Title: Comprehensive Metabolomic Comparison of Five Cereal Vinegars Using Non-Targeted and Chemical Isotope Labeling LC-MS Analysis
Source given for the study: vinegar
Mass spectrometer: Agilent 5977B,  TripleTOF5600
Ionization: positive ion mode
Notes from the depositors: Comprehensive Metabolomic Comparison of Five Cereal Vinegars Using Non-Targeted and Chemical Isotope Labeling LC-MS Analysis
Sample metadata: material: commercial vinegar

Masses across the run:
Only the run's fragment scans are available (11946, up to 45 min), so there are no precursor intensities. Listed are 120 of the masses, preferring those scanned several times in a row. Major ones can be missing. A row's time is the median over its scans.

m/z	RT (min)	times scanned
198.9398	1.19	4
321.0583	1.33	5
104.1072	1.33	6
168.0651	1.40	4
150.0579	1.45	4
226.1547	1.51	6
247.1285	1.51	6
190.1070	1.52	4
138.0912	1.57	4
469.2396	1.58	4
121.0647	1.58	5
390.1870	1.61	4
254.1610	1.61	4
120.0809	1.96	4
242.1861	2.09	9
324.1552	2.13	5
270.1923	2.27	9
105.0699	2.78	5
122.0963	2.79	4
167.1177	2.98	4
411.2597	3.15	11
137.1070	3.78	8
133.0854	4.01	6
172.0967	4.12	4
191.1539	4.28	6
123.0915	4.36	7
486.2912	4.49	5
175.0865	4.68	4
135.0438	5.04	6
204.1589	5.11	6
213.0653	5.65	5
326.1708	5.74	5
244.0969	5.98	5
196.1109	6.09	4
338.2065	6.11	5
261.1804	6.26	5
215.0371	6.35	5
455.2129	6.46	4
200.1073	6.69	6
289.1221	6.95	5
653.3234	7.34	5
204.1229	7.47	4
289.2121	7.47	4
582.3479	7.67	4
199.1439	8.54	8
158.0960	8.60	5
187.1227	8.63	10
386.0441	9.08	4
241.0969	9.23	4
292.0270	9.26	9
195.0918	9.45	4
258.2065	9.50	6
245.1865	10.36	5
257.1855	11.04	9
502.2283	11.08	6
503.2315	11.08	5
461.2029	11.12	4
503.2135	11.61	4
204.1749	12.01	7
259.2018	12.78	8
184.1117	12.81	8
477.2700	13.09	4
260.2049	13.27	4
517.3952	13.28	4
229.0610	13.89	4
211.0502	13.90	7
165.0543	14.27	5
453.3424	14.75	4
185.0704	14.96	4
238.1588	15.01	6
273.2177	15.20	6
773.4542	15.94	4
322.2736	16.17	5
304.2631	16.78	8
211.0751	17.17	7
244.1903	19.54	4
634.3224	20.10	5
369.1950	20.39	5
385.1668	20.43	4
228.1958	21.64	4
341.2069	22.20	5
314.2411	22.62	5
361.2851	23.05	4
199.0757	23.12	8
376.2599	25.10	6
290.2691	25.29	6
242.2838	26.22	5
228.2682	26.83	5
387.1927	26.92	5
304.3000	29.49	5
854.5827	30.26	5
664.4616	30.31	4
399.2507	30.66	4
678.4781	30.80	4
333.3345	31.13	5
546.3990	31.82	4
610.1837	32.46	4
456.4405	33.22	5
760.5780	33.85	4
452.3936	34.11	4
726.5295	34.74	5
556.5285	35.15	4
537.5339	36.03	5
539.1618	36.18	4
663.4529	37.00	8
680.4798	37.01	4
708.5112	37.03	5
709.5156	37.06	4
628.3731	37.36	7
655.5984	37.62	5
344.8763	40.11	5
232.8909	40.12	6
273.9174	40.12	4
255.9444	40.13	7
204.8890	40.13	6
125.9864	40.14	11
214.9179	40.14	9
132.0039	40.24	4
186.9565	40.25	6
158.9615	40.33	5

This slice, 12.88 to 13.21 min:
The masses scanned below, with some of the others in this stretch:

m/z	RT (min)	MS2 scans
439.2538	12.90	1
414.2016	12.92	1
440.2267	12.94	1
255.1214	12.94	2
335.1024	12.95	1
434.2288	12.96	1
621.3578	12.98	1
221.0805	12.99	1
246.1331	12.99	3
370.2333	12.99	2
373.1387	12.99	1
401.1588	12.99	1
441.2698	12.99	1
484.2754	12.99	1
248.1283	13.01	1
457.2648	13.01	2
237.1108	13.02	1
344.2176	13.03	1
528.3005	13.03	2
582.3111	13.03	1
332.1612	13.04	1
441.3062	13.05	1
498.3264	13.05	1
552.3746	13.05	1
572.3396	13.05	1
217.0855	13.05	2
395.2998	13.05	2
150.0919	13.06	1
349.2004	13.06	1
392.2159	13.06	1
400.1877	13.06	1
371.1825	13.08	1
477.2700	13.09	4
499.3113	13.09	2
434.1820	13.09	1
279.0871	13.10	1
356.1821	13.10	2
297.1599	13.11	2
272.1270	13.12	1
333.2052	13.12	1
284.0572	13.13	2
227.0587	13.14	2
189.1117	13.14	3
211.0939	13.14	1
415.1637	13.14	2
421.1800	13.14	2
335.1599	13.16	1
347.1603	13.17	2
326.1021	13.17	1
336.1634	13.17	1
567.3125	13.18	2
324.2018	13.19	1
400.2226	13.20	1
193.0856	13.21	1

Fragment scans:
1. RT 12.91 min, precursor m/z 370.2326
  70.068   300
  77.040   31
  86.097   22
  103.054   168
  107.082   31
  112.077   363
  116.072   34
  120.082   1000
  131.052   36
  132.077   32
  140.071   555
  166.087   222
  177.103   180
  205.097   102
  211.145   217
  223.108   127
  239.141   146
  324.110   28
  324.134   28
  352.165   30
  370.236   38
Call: Ion C18H32N3O5+, likely [M+H]+ of C18H31N3O5; structure open. Estimated probability 0.95.
Peak formulas, by exact mass:
- 103.054: C8H7+
- 112.077: C6H10NO+
- 120.082: C8H10N+
- 140.071: C7H10NO2+
- 166.087: C9H12NO2+
- 177.103: C10H13N2O+
- 211.145: C11H19N2O2+
- 223.108: C11H15N2O3+
- 239.141: C12H19N2O3+
- 370.236: C18H32N3O5+ (precursor)

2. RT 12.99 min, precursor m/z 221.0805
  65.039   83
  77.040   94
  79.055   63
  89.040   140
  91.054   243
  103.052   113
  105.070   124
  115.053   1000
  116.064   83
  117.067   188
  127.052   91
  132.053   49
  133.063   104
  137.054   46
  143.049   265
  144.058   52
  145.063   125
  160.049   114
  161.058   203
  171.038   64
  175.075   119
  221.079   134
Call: Mass differences fit CH2O2 to 175.075. Low-mass fragments fit 105.070 C8H9+, 91.054 C7H7+, 79.055 C6H7+, 65.039 C5H5+. Formula: undetermined. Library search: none.

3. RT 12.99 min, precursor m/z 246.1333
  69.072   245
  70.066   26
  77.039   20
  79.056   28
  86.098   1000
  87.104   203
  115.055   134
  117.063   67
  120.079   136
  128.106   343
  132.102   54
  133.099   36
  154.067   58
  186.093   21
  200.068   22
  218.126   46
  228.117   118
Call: Best ion formula, uncertain: C11H20NO5+. The call may need more than this one scan. Much of the strong signal is not assigned to this ion.

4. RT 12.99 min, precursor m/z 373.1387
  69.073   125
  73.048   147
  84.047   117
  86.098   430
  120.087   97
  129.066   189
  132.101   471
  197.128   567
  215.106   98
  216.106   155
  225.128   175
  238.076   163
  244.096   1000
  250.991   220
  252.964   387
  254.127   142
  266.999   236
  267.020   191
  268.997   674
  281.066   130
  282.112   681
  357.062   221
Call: Mass differences fit C5H7NO3 to 244.096. Low-mass fragments fit 129.066 C5H9N2O2+. Candidate ion formulas, none certain: C19H21N2O6+, score 0.30. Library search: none.

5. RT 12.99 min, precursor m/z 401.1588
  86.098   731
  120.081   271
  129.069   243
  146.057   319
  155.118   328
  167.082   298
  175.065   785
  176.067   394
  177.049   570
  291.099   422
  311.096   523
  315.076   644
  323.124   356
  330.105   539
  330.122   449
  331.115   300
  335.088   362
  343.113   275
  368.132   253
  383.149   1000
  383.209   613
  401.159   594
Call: Mass differences fit H2O to 383.149. Low-mass fragments fit 120.081 C8H10N+, 86.098 C5H12N+. Formula: undetermined. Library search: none.

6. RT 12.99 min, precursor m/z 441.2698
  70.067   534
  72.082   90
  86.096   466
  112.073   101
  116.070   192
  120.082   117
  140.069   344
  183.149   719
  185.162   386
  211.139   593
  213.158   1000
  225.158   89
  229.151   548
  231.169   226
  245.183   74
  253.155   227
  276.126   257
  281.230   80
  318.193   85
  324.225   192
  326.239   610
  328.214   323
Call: Low-mass fragments fit 116.070 C5H10NO2+, 86.096 C5H12N+. Formula: undetermined. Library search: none.

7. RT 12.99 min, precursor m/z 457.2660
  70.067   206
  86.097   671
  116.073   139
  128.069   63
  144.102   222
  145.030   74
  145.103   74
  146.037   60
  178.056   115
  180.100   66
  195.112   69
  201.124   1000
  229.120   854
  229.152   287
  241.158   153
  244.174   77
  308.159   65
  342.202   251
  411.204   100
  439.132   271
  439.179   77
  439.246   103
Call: Best ion formula, uncertain: C21H37N4O7+. Estimated probability 0.56.
Peak formulas, by exact mass:
- 86.097: C5H12N+
- 144.102: C7H14NO2+
- 145.103: C11H13+
- 195.112: C10H15N2O2+
- 201.124: C9H17N2O3+
- 229.120: C10H17N2O4+
- 342.202: C16H28N3O5+

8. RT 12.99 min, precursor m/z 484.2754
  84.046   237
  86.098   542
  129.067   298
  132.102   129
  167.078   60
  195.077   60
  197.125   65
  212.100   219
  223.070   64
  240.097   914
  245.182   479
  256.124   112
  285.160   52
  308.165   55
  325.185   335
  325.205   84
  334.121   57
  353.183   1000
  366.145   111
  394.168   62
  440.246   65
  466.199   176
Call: Ion C22H38N5O7+, likely [M+H]+ of C22H37N5O7; structure open. Estimated probability 0.88. Likely class: Polypeptides.
Peak formulas, by exact mass:
- 86.098: C5H12N+
- 129.067: C5H9N2O2+
- 132.102: C6H14NO2+
- 195.077: C9H11N2O3+
- 197.125: C5H17N4O4+
- 240.097: C10H14N3O4+
- 256.124: C6H18N5O6+
- 308.165: C20H22NO2+
- 353.183: C16H25N4O5+
- 366.145: C17H22N2O7+•

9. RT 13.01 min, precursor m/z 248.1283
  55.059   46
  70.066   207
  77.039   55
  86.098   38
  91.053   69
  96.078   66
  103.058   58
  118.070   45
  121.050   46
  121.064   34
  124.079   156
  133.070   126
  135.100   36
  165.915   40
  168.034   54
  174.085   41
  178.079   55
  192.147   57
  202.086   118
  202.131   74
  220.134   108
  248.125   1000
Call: Mass differences fit CO to 220.134, C2H6O to 202.086. Low-mass fragments fit 86.098 C5H12N+, 77.039 C6H5+, 70.066 C4H8N+. Formula: undetermined. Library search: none.

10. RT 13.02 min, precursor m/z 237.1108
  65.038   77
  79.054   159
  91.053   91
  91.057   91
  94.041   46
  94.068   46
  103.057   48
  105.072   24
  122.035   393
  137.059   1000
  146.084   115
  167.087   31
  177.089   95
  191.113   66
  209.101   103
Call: Best ion formula, uncertain: C13H17O4+. This ion alone may not settle the call.

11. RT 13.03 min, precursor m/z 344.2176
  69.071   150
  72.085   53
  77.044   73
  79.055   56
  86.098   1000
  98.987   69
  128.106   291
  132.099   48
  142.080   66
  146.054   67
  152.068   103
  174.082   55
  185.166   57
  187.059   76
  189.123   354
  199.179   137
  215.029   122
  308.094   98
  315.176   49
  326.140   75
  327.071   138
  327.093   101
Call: Ion C16H30N3O5+, likely [M+H]+ of C16H29N3O5; structure open. Estimated probability 0.78.
Peak formulas, by exact mass:
- 69.071: C5H9+
- 79.055: C6H7+
- 86.098: C5H12N+
- 128.106: C7H14NO+
- 152.068: C3H10N3O4+
- 185.166: C10H21N2O+
- 189.123: C8H17N2O3+

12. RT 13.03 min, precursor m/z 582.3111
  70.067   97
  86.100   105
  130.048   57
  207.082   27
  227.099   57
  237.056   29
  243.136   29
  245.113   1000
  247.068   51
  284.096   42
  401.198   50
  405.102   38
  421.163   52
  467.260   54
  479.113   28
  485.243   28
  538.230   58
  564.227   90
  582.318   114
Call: Ion C27H44N5O9+, likely [M+H]+ of C27H43N5O9; structure open. Estimated probability 0.87. Likely class: Polypeptides.
Peak formulas, by exact mass:
- 227.099: C5H15N4O6+
- 245.113: C10H17N2O5+
- 247.068: C7H11N4O6+
- 401.198: C23H29O6+
- 421.163: C20H25N2O8+
- 582.318: C27H44N5O9+ (precursor)

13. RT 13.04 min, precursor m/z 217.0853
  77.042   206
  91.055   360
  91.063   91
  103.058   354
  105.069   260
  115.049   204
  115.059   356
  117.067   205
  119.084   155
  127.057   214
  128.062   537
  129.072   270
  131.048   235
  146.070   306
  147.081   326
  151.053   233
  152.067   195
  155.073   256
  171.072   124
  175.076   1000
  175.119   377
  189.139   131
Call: Ion formula C13H13O3+; adduct and structure open.

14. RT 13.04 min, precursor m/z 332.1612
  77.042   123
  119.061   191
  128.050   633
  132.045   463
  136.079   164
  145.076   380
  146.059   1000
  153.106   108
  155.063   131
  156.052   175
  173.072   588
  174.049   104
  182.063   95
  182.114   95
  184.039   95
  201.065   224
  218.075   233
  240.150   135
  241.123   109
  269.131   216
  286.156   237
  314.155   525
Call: Ion C17H22N3O4+, likely [M+H]+ of C17H21N3O4; structure open. Estimated probability 0.82.
Peak formulas, by exact mass:
- 119.061: C7H7N2+
- 128.050: C9H6N+
- 132.045: C8H6NO+
- 145.076: C9H9N2+
- 146.059: C9H8NO+
- 173.072: C10H9N2O+
- 182.114: C5H16N3O4+
- 184.039: C11H6NO2+
- 201.065: C11H9N2O2+
- 240.150: C15H18N3+ loss of C2H4O4
- 241.123: C16H17O2+ loss of CH5N3O2
- 286.156: C16H20N3O2+ loss of CH2O2

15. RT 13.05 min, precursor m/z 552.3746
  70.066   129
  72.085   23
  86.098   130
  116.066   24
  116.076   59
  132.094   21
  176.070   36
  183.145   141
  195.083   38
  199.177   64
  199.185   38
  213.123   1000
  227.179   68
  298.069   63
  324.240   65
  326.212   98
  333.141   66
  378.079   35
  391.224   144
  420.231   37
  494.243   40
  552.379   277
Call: Ion C28H50N5O6+, likely [M+H]+ of C28H49N5O6; structure open. Estimated probability 0.93. Likely class: Polypeptides.
Peak formulas, by exact mass:
- 70.066: C4H8N+
- 86.098: C5H12N+
- 213.123: C10H17N2O3+
- 227.179: C17H23+
- 391.224: C21H31N2O5+
- 552.379: C28H50N5O6+ (precursor)

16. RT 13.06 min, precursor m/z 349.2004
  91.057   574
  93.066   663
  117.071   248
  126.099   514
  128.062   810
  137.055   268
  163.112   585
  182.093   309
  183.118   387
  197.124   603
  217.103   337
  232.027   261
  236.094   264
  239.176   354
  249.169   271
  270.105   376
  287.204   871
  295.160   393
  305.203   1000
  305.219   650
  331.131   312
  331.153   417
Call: Ion C20H29O5+, likely [M+H]+ of C20H28O5; structure open. Much of the strong signal is not assigned to this ion.

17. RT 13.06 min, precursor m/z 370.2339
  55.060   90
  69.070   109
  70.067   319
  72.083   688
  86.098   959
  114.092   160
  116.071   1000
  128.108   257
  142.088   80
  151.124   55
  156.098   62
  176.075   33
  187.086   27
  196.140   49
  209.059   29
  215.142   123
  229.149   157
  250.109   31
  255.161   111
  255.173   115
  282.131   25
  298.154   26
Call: Ion formula C18H32N3O5+; adduct and structure open. A better scan would help confirm this.

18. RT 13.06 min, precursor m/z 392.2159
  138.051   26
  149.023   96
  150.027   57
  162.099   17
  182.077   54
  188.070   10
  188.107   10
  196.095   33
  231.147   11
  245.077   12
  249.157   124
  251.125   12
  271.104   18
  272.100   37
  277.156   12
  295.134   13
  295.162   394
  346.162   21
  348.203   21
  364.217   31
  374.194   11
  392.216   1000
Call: Ion C18H31N3NaO5+, likely [M+Na]+ of C18H31N3O5; structure open. Estimated probability 0.95.
Peak formulas, by exact mass:
- 149.023: C8H5O3+
- 150.027: C4H5N3NaO2+
- 182.077: C4H12N3O5+
- 196.095: C8H15NNaO3+
- 249.157: C12H22N2NaO2+
- 295.162: C13H24N2NaO4+ loss of C5H7NO
- 346.162: C17H25NNaO5+ loss of CH6N2
- 392.216: C18H31N3NaO5+ (precursor)

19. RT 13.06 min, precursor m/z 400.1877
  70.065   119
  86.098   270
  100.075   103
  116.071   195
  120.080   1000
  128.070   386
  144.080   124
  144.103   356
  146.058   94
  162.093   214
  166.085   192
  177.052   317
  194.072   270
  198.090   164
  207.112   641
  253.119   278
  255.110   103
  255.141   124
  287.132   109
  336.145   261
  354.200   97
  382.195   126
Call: Low-mass fragments fit 120.080 C8H10N+, 116.071 C5H10NO2+, 70.065 C4H8N+. Formula: undetermined. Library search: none.

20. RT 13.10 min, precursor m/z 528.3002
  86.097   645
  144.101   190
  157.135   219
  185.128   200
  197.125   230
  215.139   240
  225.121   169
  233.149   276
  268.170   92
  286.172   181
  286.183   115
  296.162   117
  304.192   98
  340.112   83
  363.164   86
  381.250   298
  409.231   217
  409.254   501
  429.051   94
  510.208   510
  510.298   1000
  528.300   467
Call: Low-mass fragments fit 86.097 C5H12N+. Formula: undetermined. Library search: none.

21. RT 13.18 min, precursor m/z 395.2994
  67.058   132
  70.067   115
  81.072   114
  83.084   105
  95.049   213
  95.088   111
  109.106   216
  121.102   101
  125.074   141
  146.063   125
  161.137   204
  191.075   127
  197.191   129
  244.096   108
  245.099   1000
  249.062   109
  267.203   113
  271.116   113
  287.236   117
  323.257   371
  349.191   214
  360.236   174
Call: Low-mass fragments fit 121.102 C9H13+. Formula: undetermined. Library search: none.

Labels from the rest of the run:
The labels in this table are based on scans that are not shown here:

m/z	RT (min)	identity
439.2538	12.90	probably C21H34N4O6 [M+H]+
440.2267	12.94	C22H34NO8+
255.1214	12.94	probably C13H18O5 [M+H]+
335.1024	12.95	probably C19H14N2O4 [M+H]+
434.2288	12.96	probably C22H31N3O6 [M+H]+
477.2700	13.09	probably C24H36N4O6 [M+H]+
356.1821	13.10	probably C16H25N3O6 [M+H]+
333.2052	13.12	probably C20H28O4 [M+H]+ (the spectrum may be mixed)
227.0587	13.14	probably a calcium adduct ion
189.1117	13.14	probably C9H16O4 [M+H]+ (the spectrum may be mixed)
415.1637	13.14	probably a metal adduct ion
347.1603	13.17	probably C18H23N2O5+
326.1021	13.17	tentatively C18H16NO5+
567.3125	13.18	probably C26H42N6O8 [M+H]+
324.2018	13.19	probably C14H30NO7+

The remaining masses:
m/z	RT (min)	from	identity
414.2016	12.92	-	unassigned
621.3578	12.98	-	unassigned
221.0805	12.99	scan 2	unassigned
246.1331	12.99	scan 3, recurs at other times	tentatively C11H20NO5+ (the spectrum may be mixed) (perhaps background, or a peak's tail)
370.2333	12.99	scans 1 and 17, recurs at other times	probably C18H31N3O5 [M+H]+ (perhaps background, or a peak's tail)
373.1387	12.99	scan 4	unassigned
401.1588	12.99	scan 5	unassigned
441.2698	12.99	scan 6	unassigned
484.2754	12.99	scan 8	probably C22H37N5O7 [M+H]+
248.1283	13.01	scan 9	unassigned
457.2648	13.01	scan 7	tentatively C21H37N4O7+
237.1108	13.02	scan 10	tentatively C13H17O4+
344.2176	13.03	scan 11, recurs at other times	probably C16H29N3O5 [M+H]+ (perhaps background, or a peak's tail)
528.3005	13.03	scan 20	unassigned
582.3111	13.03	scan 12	probably C27H43N5O9 [M+H]+
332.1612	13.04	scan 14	probably C17H21N3O4 [M+H]+
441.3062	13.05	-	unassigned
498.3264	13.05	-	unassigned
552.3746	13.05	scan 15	probably C28H49N5O6 [M+H]+
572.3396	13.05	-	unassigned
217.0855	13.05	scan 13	probably C13H13O3+
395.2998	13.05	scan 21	unassigned
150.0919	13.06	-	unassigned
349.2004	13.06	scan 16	probably C20H28O5 [M+H]+ (the spectrum may be mixed)
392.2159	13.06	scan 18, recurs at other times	probably C18H31N3O5 [M+Na]+ (perhaps background, or a peak's tail)
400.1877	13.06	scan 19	unassigned
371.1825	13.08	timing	probably [M+Na]+ of the molecule that gives 349.2004 (C20H28O5)
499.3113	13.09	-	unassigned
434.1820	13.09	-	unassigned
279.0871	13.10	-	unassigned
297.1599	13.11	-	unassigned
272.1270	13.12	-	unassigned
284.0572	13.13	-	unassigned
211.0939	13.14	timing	probably [M+Na]+ of the molecule that gives 189.1117 (C9H16O4)
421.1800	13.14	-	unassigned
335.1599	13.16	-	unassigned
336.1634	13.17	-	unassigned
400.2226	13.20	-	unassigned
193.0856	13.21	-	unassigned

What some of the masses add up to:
- At 13.06 min, 2 masses probably come from one molecule, C20H28O5: 349.2004 [M+H]+ and 371.1825 [M+Na]+.
- At 13.14 min, 2 masses probably come from one molecule, C9H16O4: 189.1117 [M+H]+ and 211.0939 [M+Na]+.